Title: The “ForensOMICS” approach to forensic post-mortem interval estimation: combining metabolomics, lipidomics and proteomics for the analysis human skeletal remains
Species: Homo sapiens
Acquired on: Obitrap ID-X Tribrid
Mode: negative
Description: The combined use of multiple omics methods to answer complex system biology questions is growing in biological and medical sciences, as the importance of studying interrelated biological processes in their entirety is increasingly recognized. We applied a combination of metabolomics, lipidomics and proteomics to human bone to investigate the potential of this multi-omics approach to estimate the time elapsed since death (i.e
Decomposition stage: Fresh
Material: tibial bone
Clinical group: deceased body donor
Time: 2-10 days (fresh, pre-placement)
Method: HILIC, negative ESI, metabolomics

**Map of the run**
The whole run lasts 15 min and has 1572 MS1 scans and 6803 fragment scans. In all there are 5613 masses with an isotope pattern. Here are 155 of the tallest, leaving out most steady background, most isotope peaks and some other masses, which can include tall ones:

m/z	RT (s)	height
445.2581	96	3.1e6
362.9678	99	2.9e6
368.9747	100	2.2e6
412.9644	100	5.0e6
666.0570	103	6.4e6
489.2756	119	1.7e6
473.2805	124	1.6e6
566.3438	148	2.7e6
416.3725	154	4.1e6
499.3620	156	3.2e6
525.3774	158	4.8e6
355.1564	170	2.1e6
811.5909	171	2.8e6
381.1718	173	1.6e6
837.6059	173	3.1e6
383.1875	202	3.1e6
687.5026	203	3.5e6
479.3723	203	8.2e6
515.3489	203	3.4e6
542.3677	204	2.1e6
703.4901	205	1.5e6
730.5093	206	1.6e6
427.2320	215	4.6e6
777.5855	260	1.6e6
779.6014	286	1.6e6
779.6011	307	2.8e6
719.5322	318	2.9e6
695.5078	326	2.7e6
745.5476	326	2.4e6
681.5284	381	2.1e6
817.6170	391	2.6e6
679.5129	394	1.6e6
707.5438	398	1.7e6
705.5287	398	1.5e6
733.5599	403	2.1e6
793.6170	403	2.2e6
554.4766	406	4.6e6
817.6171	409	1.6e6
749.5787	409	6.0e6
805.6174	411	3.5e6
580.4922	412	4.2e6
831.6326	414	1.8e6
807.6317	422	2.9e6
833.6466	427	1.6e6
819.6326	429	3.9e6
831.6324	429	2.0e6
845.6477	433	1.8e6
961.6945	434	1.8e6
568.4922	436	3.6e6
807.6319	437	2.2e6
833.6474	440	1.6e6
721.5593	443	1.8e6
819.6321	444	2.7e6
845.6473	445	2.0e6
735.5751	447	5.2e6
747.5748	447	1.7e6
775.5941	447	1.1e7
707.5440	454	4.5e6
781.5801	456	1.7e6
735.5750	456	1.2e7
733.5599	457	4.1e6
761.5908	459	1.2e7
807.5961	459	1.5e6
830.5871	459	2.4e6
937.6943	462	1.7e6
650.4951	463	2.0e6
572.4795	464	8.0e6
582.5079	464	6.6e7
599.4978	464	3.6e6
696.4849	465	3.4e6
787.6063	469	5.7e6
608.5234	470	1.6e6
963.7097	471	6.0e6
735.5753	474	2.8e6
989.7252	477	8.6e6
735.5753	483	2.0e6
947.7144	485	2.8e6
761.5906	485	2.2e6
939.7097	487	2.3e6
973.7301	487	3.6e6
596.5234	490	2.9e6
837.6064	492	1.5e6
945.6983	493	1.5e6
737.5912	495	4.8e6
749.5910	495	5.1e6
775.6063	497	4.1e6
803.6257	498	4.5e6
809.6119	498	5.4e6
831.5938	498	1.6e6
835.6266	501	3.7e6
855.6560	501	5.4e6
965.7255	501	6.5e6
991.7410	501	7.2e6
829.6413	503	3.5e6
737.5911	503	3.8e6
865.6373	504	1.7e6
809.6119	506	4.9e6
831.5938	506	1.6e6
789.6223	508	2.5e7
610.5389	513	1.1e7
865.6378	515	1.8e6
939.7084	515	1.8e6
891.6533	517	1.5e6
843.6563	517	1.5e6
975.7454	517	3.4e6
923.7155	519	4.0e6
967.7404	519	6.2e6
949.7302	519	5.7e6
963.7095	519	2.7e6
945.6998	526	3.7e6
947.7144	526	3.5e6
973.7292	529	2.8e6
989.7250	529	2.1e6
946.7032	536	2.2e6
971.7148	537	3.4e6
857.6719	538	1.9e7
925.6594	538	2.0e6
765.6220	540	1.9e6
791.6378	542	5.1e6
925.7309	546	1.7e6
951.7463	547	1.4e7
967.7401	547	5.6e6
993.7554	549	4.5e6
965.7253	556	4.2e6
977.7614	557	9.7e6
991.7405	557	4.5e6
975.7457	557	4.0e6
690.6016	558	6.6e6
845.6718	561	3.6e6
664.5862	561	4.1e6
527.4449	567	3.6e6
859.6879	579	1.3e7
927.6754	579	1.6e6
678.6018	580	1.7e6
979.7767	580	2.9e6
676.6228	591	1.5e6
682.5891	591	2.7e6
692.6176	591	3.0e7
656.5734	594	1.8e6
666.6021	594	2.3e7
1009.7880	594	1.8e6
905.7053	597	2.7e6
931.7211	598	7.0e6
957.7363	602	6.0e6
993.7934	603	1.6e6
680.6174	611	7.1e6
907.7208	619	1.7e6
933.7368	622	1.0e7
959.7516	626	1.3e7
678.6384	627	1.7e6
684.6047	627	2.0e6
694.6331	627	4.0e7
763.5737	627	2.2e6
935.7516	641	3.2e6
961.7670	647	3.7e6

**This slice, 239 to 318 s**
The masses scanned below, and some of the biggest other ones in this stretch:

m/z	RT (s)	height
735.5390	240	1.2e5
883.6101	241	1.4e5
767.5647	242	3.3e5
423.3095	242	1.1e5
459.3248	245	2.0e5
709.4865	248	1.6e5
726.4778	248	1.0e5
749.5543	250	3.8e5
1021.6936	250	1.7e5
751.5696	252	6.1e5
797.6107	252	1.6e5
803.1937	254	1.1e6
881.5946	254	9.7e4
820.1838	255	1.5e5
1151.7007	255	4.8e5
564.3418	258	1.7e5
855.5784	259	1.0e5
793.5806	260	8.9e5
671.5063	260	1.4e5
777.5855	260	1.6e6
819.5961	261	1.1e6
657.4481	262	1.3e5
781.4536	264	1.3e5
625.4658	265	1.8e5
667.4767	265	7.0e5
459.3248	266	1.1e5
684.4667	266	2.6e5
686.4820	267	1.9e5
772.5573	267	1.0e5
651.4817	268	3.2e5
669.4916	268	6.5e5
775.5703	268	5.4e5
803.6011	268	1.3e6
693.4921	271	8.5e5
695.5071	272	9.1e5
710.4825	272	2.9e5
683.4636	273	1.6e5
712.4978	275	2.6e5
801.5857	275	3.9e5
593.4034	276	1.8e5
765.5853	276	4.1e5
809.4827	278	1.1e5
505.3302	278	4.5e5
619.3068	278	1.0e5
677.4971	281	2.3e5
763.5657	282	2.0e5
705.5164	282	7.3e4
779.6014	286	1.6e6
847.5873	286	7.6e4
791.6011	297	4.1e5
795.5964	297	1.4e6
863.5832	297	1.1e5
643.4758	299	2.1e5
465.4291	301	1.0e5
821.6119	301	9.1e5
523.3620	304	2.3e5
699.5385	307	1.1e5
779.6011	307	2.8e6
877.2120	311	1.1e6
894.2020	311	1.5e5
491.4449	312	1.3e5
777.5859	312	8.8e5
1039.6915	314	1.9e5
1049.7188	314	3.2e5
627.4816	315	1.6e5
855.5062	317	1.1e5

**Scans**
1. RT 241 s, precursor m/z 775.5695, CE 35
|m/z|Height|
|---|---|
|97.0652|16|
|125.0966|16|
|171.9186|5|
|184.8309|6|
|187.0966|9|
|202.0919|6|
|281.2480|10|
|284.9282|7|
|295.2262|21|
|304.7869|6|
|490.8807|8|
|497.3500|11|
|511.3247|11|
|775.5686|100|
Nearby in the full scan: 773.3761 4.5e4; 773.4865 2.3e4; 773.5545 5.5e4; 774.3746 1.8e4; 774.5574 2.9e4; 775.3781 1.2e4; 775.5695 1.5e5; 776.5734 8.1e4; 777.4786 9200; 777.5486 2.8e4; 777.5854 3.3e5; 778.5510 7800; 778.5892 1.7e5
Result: Best ion formula, uncertain: C46H79O9-.
Peak formulas, by exact mass:
  m/z 97.0652 C6H9O-
  m/z 125.0966 C8H13O-
  m/z 187.0966 C9H15O4-
  m/z 281.2480 C18H33O2-
  m/z 295.2262 C18H31O3-
  m/z 497.3500 C28H49O7-
  m/z 511.3247 C28H47O8-
  m/z 775.5686 precursor

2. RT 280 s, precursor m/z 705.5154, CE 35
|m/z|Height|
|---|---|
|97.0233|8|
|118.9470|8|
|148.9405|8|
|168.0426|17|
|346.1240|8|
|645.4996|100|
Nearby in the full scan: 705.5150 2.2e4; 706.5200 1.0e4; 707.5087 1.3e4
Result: sphingomyelin; SM 31:1;O2; C36H73N2O6P; [M+HCOO]-.
Peak formulas, by exact mass:
  m/z 168.0426 C4H11NO4P-

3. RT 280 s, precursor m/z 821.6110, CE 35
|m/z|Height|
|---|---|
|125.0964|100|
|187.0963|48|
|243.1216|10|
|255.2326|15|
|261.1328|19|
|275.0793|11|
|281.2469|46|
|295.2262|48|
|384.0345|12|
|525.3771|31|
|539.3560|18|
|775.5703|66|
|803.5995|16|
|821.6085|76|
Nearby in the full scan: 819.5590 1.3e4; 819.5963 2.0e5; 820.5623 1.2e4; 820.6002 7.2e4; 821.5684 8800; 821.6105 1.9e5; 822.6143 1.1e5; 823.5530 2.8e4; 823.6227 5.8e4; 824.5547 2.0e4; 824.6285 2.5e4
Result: Ion formula C48H85O10-; adduct and structure open.
Peak formulas, by exact mass:
  m/z 125.0964 C8H13O-
  m/z 187.0963 C9H15O4-
  m/z 243.1216 C12H19O5-
  m/z 255.2326 C16H31O2-
  m/z 261.1328 C12H21O6-
  m/z 281.2469 C18H33O2-
  m/z 295.2262 C18H31O3-
  m/z 525.3771 C30H53O7-
  m/z 539.3560 C30H51O8-
  m/z 775.5703 C46H79O9- (loss of C2H6O)
  m/z 803.5995 C48H83O9- (loss of H2O)
  m/z 821.6085 precursor

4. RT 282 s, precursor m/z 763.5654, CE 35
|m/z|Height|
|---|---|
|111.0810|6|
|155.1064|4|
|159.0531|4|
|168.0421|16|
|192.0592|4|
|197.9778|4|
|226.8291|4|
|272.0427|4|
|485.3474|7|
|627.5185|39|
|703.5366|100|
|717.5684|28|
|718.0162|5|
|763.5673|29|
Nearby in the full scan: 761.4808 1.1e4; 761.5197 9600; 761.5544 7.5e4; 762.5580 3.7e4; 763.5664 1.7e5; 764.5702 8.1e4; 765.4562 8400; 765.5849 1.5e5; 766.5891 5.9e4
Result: A weak lead: SM 34:1;O3, C39H79N2O7P, [M+HCOO]-. A better scan would help confirm this.
Peak formulas, by exact mass:
  m/z 111.0810 C7H11O-
  m/z 168.0421 C4H11NO4P-
  m/z 703.5366 C38H76N2O7P- (loss of C2H4O2)

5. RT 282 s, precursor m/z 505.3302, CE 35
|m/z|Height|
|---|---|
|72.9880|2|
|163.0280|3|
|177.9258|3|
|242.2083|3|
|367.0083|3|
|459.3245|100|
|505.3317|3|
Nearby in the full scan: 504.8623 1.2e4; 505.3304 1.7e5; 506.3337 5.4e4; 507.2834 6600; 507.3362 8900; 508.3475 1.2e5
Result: Ion formula C33H45O4-; adduct and structure open. A better scan would help confirm this.
Peak formulas, by exact mass:
  m/z 459.3245 C32H43O2- (loss of CH2O2)
  m/z 505.3317 precursor

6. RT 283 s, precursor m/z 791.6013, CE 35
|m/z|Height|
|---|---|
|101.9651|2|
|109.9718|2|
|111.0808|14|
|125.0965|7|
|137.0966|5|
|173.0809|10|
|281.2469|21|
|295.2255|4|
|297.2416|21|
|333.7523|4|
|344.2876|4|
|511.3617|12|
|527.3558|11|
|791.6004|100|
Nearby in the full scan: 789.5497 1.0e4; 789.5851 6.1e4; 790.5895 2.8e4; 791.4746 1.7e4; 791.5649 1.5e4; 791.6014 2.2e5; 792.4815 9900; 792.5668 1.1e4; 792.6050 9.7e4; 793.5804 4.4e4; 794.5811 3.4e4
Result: Best ion formula, uncertain: C47H83O9-.
Peak formulas, by exact mass:
  m/z 111.0808 C7H11O-
  m/z 125.0965 C8H13O-
  m/z 137.0966 C9H13O-
  m/z 173.0809 C8H13O4-
  m/z 281.2469 C18H33O2-
  m/z 295.2255 C18H31O3-
  m/z 297.2416 C18H33O3-
  m/z 511.3617 C29H51O7-
  m/z 527.3558 C29H51O8-
  m/z 791.6004 precursor

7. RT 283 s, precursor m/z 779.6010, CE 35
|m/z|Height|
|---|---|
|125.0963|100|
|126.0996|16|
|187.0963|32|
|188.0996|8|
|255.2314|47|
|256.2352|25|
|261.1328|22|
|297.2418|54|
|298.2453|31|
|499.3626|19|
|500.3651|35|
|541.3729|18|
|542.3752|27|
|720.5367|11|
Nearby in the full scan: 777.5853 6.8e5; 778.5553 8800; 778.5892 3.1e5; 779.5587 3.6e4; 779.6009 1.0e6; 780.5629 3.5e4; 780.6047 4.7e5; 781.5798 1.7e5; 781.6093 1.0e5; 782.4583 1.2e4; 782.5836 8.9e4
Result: Ion C46H83O9-, likely [M-H]- of C46H84O9; structure open.
Peak formulas, by exact mass:
  m/z 125.0963 C8H13O-
  m/z 187.0963 C9H15O4-
  m/z 255.2314 C16H31O2-
  m/z 261.1328 C12H21O6-
  m/z 297.2418 C18H33O3-
  m/z 499.3626 C28H51O7-
  m/z 541.3729 C30H53O8-

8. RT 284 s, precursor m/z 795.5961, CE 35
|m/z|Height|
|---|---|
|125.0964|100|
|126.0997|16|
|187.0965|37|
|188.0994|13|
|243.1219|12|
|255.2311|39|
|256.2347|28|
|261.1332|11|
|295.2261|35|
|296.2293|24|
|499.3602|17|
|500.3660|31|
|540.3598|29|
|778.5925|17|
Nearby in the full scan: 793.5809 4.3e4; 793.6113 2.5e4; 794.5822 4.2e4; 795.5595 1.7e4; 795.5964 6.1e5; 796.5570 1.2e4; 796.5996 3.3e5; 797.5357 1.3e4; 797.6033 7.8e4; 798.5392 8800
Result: Ion C46H83O10-, likely [M-H]- of C46H84O10; structure open.
Peak formulas, by exact mass:
  m/z 125.0964 C8H13O-
  m/z 187.0965 C9H15O4-
  m/z 243.1219 C12H19O5-
  m/z 255.2311 C16H31O2-
  m/z 261.1332 C12H21O6-
  m/z 295.2261 C18H31O3-
  m/z 499.3602 C28H51O7-

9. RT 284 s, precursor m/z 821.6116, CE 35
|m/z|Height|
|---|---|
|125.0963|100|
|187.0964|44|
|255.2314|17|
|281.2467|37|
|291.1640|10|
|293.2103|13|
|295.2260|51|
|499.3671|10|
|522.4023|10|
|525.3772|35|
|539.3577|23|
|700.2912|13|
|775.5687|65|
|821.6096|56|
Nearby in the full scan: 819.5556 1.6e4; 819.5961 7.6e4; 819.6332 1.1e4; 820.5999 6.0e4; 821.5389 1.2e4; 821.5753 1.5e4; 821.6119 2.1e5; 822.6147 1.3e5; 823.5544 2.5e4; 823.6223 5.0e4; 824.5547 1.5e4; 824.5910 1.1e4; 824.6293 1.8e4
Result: Ion formula C48H85O10-; adduct and structure open.
Peak formulas, by exact mass:
  m/z 125.0963 C8H13O-
  m/z 187.0964 C9H15O4-
  m/z 255.2314 C16H31O2-
  m/z 281.2467 C18H33O2-
  m/z 293.2103 C18H29O3-
  m/z 295.2260 C18H31O3-
  m/z 525.3772 C30H53O7-
  m/z 539.3577 C30H51O8-
  m/z 775.5687 C46H79O9- (loss of C2H6O)
  m/z 821.6096 precursor

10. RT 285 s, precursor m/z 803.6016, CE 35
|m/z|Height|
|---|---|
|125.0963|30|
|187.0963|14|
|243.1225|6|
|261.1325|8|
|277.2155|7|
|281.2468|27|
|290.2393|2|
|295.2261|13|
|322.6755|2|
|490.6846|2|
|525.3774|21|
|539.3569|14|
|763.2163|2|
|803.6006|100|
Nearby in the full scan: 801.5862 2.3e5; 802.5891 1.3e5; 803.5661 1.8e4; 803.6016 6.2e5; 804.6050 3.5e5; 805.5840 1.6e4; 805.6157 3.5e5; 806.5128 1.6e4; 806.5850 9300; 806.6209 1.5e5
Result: Best ion formula, uncertain: C48H83O9-.
Peak formulas, by exact mass:
  m/z 125.0963 C8H13O-
  m/z 187.0963 C9H15O4-
  m/z 243.1225 C12H19O5-
  m/z 261.1325 C12H21O6-
  m/z 277.2155 C18H29O2-
  m/z 281.2468 C18H33O2-
  m/z 295.2261 C18H31O3-
  m/z 525.3774 C30H53O7-
  m/z 539.3569 C30H51O8-
  m/z 803.6006 precursor

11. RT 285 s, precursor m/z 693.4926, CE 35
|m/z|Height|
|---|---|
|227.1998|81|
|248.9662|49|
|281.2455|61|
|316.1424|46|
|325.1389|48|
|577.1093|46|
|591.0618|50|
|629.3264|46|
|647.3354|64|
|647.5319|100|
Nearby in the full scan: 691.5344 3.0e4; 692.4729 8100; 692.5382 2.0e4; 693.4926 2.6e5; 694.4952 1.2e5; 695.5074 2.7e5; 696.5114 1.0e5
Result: Best ion formula, uncertain: C38H68F3O7-. This ion alone may not settle the call.

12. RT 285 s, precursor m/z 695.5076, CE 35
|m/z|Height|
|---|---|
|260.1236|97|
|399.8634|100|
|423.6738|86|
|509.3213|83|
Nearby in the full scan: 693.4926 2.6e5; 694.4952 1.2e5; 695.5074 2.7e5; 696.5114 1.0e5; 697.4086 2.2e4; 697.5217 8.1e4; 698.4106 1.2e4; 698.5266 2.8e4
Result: Best ion formula, uncertain: C38H70F3O7-. This ion alone may not settle the call. Some main peaks are unassigned, so the spectrum may be mixed.

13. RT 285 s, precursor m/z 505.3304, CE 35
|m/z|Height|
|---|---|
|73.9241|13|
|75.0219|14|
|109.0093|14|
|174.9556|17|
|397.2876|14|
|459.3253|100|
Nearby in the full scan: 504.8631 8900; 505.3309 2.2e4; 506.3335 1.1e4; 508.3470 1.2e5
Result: Ion formula C33H45O4-; adduct and structure open. A better scan would help confirm this.
Peak formulas, by exact mass:
  m/z 397.2876 C30H37- (loss of C3H8O4)
  m/z 459.3253 C32H43O2- (loss of CH2O2)

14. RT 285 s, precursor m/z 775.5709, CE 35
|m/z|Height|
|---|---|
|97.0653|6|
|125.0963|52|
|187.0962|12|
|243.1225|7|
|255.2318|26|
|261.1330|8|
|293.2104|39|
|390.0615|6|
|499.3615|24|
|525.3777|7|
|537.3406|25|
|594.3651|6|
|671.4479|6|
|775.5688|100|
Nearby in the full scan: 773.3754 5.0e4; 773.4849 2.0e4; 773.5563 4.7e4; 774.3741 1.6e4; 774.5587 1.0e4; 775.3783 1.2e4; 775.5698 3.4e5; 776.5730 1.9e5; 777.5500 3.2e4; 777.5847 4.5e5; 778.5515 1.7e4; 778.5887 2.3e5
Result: Ion C46H79O9-, likely [M-H]- of C46H80O9; structure open.
Peak formulas, by exact mass:
  m/z 97.0653 C6H9O-
  m/z 125.0963 C8H13O-
  m/z 187.0962 C9H15O4-
  m/z 243.1225 C12H19O5-
  m/z 255.2318 C16H31O2-
  m/z 261.1330 C12H21O6-
  m/z 293.2104 C18H29O3-
  m/z 499.3615 C28H51O7-
  m/z 525.3777 C30H53O7-
  m/z 537.3406 C30H49O8-
  m/z 775.5688 precursor

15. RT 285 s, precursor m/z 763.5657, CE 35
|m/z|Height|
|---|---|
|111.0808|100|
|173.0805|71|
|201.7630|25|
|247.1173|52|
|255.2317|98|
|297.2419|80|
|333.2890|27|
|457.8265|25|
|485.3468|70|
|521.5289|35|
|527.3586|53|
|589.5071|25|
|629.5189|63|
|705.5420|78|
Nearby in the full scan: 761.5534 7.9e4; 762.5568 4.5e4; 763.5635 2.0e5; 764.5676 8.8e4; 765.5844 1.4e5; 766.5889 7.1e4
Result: Likely the lipid SM 34:1;O3 (C39H79N2O7P, [M+HCOO]-). A better scan would help confirm this.
Peak formulas, by exact mass:
  m/z 111.0808 C7H11O-
  m/z 173.0805 C8H13O4-
  m/z 247.1173 C11H19O6-
  m/z 255.2317 C16H31O2-
  m/z 297.2419 C18H33O3-
  m/z 521.5289 C35H69O2-
  m/z 705.5420 C39H78O8P- (loss of CH2N2O)

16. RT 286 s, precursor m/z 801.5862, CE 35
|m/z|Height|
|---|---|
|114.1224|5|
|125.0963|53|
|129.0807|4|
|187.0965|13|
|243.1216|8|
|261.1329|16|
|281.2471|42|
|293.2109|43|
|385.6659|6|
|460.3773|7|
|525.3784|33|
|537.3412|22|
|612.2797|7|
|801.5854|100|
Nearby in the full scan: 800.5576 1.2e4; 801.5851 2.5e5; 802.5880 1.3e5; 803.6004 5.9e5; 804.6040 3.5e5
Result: Best ion formula, uncertain: C48H81O9-.
Peak formulas, by exact mass:
  m/z 125.0963 C8H13O-
  m/z 187.0965 C9H15O4-
  m/z 243.1216 C12H19O5-
  m/z 261.1329 C12H21O6-
  m/z 281.2471 C18H33O2-
  m/z 293.2109 C18H29O3-
  m/z 525.3784 C30H53O7-
  m/z 537.3412 C30H49O8-
  m/z 801.5854 precursor

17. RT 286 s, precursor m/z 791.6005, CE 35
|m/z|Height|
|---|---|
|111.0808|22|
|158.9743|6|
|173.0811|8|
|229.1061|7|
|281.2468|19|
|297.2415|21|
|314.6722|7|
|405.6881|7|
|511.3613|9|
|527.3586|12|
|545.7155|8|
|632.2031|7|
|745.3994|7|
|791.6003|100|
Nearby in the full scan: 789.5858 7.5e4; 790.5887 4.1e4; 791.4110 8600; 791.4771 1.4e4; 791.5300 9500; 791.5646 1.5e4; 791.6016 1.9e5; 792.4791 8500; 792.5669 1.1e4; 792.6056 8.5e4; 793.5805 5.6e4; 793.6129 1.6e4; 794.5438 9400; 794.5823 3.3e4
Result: Best ion formula, uncertain: C47H83O9-. A better scan would help confirm this.
Peak formulas, by exact mass:
  m/z 111.0808 C7H11O-
  m/z 173.0811 C8H13O4-
  m/z 229.1061 C11H17O5-
  m/z 281.2468 C18H33O2-
  m/z 297.2415 C18H33O3-
  m/z 511.3613 C29H51O7-
  m/z 527.3586 C29H51O8-
  m/z 791.6003 precursor

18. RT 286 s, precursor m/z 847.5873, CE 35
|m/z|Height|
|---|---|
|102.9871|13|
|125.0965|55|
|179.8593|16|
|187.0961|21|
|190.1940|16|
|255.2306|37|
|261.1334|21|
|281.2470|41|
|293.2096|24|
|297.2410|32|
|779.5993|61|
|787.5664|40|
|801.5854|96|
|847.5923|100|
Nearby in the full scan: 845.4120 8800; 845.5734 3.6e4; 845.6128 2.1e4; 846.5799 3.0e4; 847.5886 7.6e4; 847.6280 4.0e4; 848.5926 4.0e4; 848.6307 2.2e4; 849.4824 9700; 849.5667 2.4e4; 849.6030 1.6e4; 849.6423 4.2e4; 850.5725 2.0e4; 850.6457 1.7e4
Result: Best ion formula, uncertain: C47H84NaO11-. This ion alone may not settle the call.
Peak formulas, by exact mass:
  m/z 125.0965 C8H13O-
  m/z 255.2306 C16H31O2-
  m/z 787.5664 C45H80NaO9- (loss of C2H4O2)
  m/z 801.5854 C46H82NaO9- (loss of CH2O2)
  m/z 847.5923 precursor

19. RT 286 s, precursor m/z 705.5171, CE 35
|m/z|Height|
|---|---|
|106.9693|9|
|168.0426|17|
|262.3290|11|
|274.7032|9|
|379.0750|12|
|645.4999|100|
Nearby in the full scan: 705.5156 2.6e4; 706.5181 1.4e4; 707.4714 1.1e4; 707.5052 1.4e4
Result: Lipid: SM 31:1;O2 (C36H73N2O6P, [M+HCOO]-).
Peak formulas, by exact mass:
  m/z 168.0426 C4H11NO4P-

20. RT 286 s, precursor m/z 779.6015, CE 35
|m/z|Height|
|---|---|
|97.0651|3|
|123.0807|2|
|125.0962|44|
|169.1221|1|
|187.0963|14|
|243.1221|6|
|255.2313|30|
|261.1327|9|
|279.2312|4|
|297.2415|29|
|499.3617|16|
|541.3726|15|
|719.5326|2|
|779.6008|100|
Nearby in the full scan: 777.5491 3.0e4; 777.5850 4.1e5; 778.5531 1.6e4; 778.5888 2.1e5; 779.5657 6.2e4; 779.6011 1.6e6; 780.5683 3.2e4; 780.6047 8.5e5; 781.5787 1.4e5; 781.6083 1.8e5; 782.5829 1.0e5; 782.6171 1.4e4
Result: Ion C46H83O9-, likely [M-H]- of C46H84O9; structure open.
Peak formulas, by exact mass:
  m/z 97.0651 C6H9O-
  m/z 123.0807 C8H11O-
  m/z 125.0962 C8H13O-
  m/z 187.0963 C9H15O4-
  m/z 243.1221 C12H19O5-
  m/z 255.2313 C16H31O2-
  m/z 261.1327 C12H21O6-
  m/z 279.2312 C18H31O2-
  m/z 297.2415 C18H33O3-
  m/z 499.3617 C28H51O7-
  m/z 541.3726 C30H53O8-
  m/z 779.6008 precursor

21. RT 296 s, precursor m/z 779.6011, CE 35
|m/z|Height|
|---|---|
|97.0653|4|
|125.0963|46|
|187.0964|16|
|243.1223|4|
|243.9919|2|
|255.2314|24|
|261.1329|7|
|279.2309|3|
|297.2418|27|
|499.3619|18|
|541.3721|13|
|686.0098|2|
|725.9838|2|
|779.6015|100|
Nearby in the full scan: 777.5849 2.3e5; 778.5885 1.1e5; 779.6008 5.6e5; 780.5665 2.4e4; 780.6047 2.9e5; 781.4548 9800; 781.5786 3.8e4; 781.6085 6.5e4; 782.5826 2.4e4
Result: Ion C46H83O9-, likely [M-H]- of C46H84O9; structure open.
Peak formulas, by exact mass:
  m/z 97.0653 C6H9O-
  m/z 125.0963 C8H13O-
  m/z 187.0964 C9H15O4-
  m/z 243.1223 C12H19O5-
  m/z 255.2314 C16H31O2-
  m/z 261.1329 C12H21O6-
  m/z 279.2309 C18H31O2-
  m/z 297.2418 C18H33O3-
  m/z 499.3619 C28H51O7-
  m/z 541.3721 C30H53O8-
  m/z 779.6015 precursor

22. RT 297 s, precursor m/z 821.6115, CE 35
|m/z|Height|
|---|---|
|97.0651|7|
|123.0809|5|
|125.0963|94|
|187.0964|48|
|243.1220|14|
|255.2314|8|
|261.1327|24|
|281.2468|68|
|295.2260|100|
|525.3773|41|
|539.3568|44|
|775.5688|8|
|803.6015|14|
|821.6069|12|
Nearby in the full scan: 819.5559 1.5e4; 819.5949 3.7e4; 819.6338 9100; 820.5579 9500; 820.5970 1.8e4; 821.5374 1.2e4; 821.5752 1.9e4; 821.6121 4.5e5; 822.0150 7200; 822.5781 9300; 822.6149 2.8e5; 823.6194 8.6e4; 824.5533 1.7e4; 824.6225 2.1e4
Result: Ion formula C48H85O10-; adduct and structure open.
Peak formulas, by exact mass:
  m/z 97.0651 C6H9O-
  m/z 123.0809 C8H11O-
  m/z 125.0963 C8H13O-
  m/z 187.0964 C9H15O4-
  m/z 243.1220 C12H19O5-
  m/z 255.2314 C16H31O2-
  m/z 261.1327 C12H21O6-
  m/z 281.2468 C18H33O2-
  m/z 295.2260 C18H31O3-
  m/z 525.3773 C30H53O7-
  m/z 539.3568 C30H51O8-
  m/z 775.5688 C46H79O9- (loss of C2H6O)
  m/z 803.6015 C48H83O9- (loss of H2O)
  m/z 821.6069 precursor

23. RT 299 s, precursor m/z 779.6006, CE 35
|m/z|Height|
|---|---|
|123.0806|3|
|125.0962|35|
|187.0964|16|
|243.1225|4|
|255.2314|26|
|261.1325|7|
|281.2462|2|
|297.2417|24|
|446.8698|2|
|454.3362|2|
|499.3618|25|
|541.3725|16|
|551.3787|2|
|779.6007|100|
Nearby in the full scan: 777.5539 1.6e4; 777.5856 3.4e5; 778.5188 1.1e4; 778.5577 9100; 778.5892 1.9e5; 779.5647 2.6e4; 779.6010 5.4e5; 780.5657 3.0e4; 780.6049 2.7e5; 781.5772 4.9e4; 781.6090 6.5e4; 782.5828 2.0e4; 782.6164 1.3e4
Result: Ion C46H83O9-, likely [M-H]- of C46H84O9; structure open.
Peak formulas, by exact mass:
  m/z 123.0806 C8H11O-
  m/z 125.0962 C8H13O-
  m/z 187.0964 C9H15O4-
  m/z 243.1225 C12H19O5-
  m/z 255.2314 C16H31O2-
  m/z 261.1325 C12H21O6-
  m/z 281.2462 C18H33O2-
  m/z 297.2417 C18H33O3-
  m/z 499.3618 C28H51O7-
  m/z 541.3725 C30H53O8-
  m/z 779.6007 precursor

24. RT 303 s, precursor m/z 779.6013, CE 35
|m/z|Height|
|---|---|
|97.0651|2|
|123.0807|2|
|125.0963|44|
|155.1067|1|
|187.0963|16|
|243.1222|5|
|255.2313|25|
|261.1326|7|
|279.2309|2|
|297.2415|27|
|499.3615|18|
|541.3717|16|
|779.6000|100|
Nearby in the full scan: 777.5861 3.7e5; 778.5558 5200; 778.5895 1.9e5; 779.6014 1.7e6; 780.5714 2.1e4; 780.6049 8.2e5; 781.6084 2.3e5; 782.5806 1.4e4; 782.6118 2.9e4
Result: Ion C46H83O9-, likely [M-H]- of C46H84O9; structure open.
Peak formulas, by exact mass:
  m/z 97.0651 C6H9O-
  m/z 123.0807 C8H11O-
  m/z 125.0963 C8H13O-
  m/z 187.0963 C9H15O4-
  m/z 243.1222 C12H19O5-
  m/z 255.2313 C16H31O2-
  m/z 261.1326 C12H21O6-
  m/z 279.2309 C18H31O2-
  m/z 297.2415 C18H33O3-
  m/z 499.3615 C28H51O7-
  m/z 541.3717 C30H53O8-
  m/z 779.6000 precursor

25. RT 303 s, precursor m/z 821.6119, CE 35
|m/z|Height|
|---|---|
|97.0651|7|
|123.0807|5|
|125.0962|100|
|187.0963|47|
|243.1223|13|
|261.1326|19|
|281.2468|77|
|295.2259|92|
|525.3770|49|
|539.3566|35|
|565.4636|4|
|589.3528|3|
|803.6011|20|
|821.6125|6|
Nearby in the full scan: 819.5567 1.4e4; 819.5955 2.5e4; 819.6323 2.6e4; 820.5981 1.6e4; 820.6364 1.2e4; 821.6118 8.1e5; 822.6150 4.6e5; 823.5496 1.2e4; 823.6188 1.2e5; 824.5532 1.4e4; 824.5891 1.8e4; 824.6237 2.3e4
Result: Ion formula C48H85O10-; adduct and structure open.
Peak formulas, by exact mass:
  m/z 97.0651 C6H9O-
  m/z 123.0807 C8H11O-
  m/z 125.0962 C8H13O-
  m/z 187.0963 C9H15O4-
  m/z 243.1223 C12H19O5-
  m/z 261.1326 C12H21O6-
  m/z 281.2468 C18H33O2-
  m/z 295.2259 C18H31O3-
  m/z 525.3770 C30H53O7-
  m/z 539.3566 C30H51O8-
  m/z 803.6011 C48H83O9- (loss of H2O)
  m/z 821.6125 precursor

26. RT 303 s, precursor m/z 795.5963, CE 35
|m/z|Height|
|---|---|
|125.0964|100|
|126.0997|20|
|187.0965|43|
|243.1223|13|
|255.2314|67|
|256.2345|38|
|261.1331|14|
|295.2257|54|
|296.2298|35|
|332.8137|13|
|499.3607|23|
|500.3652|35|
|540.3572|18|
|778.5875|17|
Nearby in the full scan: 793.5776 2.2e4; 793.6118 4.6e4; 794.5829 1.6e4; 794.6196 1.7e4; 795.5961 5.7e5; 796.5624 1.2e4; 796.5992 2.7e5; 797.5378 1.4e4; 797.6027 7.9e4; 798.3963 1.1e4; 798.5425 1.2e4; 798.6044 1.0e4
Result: Ion formula C46H83O10-; adduct and structure open.
Peak formulas, by exact mass:
  m/z 125.0964 C8H13O-
  m/z 187.0965 C9H15O4-
  m/z 243.1223 C12H19O5-
  m/z 255.2314 C16H31O2-
  m/z 261.1331 C12H21O6-
  m/z 295.2257 C18H31O3-
  m/z 499.3607 C28H51O7-

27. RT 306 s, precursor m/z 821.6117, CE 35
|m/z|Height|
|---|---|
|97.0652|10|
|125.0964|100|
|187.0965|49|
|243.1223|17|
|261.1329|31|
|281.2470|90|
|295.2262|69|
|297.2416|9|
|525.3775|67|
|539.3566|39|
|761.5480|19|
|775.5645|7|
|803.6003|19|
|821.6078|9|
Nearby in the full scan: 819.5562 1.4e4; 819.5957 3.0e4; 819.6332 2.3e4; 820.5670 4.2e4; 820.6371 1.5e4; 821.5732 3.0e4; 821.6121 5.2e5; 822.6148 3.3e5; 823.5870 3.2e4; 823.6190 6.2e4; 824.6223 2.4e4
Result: Ion formula C48H85O10-; adduct and structure open.
Peak formulas, by exact mass:
  m/z 97.0652 C6H9O-
  m/z 125.0964 C8H13O-
  m/z 187.0965 C9H15O4-
  m/z 243.1223 C12H19O5-
  m/z 261.1329 C12H21O6-
  m/z 281.2470 C18H33O2-
  m/z 295.2262 C18H31O3-
  m/z 297.2416 C18H33O3-
  m/z 525.3775 C30H53O7-
  m/z 539.3566 C30H51O8-
  m/z 761.5480 C45H77O9- (loss of C3H8O)
  m/z 775.5645 C46H79O9- (loss of C2H6O)
  m/z 803.6003 C48H83O9- (loss of H2O)
  m/z 821.6078 precursor

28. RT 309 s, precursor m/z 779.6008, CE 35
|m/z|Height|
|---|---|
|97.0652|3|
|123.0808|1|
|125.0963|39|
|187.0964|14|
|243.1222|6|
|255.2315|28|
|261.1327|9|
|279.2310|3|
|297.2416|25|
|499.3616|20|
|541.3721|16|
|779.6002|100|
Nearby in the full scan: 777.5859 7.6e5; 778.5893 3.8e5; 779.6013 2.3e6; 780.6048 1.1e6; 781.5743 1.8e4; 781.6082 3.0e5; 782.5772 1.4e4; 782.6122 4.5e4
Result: Ion C46H83O9-, likely [M-H]- of C46H84O9; structure open.
Peak formulas, by exact mass:
  m/z 97.0652 C6H9O-
  m/z 125.0963 C8H13O-
  m/z 187.0964 C9H15O4-
  m/z 243.1222 C12H19O5-
  m/z 255.2315 C16H31O2-
  m/z 261.1327 C12H21O6-
  m/z 279.2310 C18H31O2-
  m/z 297.2416 C18H33O3-
  m/z 499.3616 C28H51O7-
  m/z 541.3721 C30H53O8-
  m/z 779.6002 precursor

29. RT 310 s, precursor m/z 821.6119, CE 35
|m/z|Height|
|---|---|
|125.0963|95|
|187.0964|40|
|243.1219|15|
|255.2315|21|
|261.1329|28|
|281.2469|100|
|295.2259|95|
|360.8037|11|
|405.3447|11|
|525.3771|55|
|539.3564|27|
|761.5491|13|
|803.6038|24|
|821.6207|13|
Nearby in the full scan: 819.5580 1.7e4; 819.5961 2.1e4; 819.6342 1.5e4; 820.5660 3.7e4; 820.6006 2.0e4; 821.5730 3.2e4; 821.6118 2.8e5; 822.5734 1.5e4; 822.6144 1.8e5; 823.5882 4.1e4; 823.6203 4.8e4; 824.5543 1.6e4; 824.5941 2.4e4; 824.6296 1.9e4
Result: Ion formula C48H85O10-; adduct and structure open.
Peak formulas, by exact mass:
  m/z 125.0963 C8H13O-
  m/z 187.0964 C9H15O4-
  m/z 243.1219 C12H19O5-
  m/z 255.2315 C16H31O2-
  m/z 261.1329 C12H21O6-
  m/z 281.2469 C18H33O2-
  m/z 295.2259 C18H31O3-
  m/z 525.3771 C30H53O7-
  m/z 539.3564 C30H51O8-
  m/z 761.5491 C45H77O9- (loss of C3H8O)
  m/z 803.6038 C48H83O9- (loss of H2O)
  m/z 821.6207 precursor

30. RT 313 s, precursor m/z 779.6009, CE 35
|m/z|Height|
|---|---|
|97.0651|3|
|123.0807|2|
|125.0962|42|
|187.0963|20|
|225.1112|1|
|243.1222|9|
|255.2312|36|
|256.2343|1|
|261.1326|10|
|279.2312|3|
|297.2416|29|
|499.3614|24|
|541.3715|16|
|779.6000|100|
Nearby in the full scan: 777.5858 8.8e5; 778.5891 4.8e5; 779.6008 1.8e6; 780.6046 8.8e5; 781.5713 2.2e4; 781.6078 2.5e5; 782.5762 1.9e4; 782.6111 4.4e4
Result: Ion C46H83O9-, likely [M-H]- of C46H84O9; structure open.
Peak formulas, by exact mass:
  m/z 97.0651 C6H9O-
  m/z 123.0807 C8H11O-
  m/z 125.0962 C8H13O-
  m/z 187.0963 C9H15O4-
  m/z 243.1222 C12H19O5-
  m/z 255.2312 C16H31O2-
  m/z 261.1326 C12H21O6-
  m/z 279.2312 C18H31O2-
  m/z 297.2416 C18H33O3-
  m/z 499.3614 C28H51O7-
  m/z 541.3715 C30H53O8-
  m/z 779.6000 precursor

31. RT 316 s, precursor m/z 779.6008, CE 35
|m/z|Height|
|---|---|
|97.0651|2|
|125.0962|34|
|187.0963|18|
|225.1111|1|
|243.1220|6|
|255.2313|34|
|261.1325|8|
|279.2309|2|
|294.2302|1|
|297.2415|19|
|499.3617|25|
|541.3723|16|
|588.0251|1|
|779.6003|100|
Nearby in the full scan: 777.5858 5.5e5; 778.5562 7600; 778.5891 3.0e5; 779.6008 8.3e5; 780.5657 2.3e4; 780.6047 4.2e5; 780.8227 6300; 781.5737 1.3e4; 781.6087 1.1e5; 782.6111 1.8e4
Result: Ion C46H83O9-, likely [M-H]- of C46H84O9; structure open.
Peak formulas, by exact mass:
  m/z 97.0651 C6H9O-
  m/z 125.0962 C8H13O-
  m/z 187.0963 C9H15O4-
  m/z 243.1220 C12H19O5-
  m/z 255.2313 C16H31O2-
  m/z 261.1325 C12H21O6-
  m/z 279.2309 C18H31O2-
  m/z 297.2415 C18H33O3-
  m/z 499.3617 C28H51O7-
  m/z 541.3723 C30H53O8-
  m/z 779.6003 precursor

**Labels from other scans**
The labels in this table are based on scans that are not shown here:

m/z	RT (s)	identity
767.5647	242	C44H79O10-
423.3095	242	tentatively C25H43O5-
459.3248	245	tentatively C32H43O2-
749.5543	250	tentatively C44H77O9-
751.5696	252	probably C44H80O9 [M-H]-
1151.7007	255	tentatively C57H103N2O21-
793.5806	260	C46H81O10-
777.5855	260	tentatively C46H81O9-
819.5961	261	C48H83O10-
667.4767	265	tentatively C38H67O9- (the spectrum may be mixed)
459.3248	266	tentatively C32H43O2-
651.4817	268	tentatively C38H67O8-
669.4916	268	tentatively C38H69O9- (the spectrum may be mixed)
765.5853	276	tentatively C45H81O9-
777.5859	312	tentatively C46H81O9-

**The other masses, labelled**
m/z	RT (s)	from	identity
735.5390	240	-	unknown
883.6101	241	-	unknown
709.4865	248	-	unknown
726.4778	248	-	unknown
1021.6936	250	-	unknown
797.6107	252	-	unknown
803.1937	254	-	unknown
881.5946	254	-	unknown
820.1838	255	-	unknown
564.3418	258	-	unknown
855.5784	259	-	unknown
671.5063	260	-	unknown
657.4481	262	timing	probably [M+Cl]- of the molecule that gives 667.4767 (tentatively C37H66O7)
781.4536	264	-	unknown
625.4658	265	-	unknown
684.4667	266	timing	probably [M+NO3]- of the molecule that gives 667.4767 (tentatively C37H66O7)
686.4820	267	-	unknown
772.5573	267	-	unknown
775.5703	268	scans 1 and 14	probably C46H80O9 [M-H]-
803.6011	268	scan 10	tentatively C48H83O9-
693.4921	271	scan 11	tentatively C38H68F3O7-, which with 683.4636 and 710.4825 fits [M+HCOO]- of C37H67F3O5
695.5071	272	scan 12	tentatively C38H70F3O7- (the spectrum may be mixed)
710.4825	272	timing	probably [M+NO3]- of the molecule that gives 693.4921 (tentatively C37H67F3O5)
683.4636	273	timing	probably [M+Cl]- of the molecule that gives 693.4921 (tentatively C37H67F3O5)
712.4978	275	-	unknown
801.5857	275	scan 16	tentatively C48H81O9-
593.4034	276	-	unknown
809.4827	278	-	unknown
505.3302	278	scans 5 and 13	probably C33H45O4-
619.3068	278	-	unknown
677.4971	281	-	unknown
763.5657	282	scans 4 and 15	likely SM 34:1;O3, C39H79N2O7P [M+HCOO]-
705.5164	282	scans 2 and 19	SM 31:1;O2, C36H73N2O6P [M+HCOO]-
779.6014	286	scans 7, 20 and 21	probably C46H84O9 [M-H]-
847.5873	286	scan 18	tentatively C47H84NaO11-
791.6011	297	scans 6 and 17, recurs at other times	tentatively C47H83O9- (perhaps background, or a peak's tail)
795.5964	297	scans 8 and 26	probably C46H84O10 [M-H]-
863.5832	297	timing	probably [M-H+HCOONa]- of the molecule that gives 795.5964 (C46H84O10)
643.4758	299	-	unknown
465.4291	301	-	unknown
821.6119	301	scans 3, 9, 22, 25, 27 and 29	C48H85O10-
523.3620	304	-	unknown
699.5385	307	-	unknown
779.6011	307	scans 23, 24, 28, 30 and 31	probably C46H84O9 [M-H]-
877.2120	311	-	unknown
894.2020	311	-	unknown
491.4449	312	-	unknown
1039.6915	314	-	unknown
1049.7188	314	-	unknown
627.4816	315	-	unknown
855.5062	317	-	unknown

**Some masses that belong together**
- At 265 s, 3 masses probably come from one molecule, C37H66O7: 667.4767 [M+HCOO]-, 657.4481 [M+Cl]- and 684.4667 [M+NO3]-.
- At 271 s, 3 masses probably come from one molecule, C37H67F3O5: 693.4921 [M+HCOO]-, 683.4636 [M+Cl]- and 710.4825 [M+NO3]-.
- At 297 s, 2 masses probably come from one molecule, C46H84O10: 795.5964 [M-H]- and 863.5832 [M-H+HCOONa]-.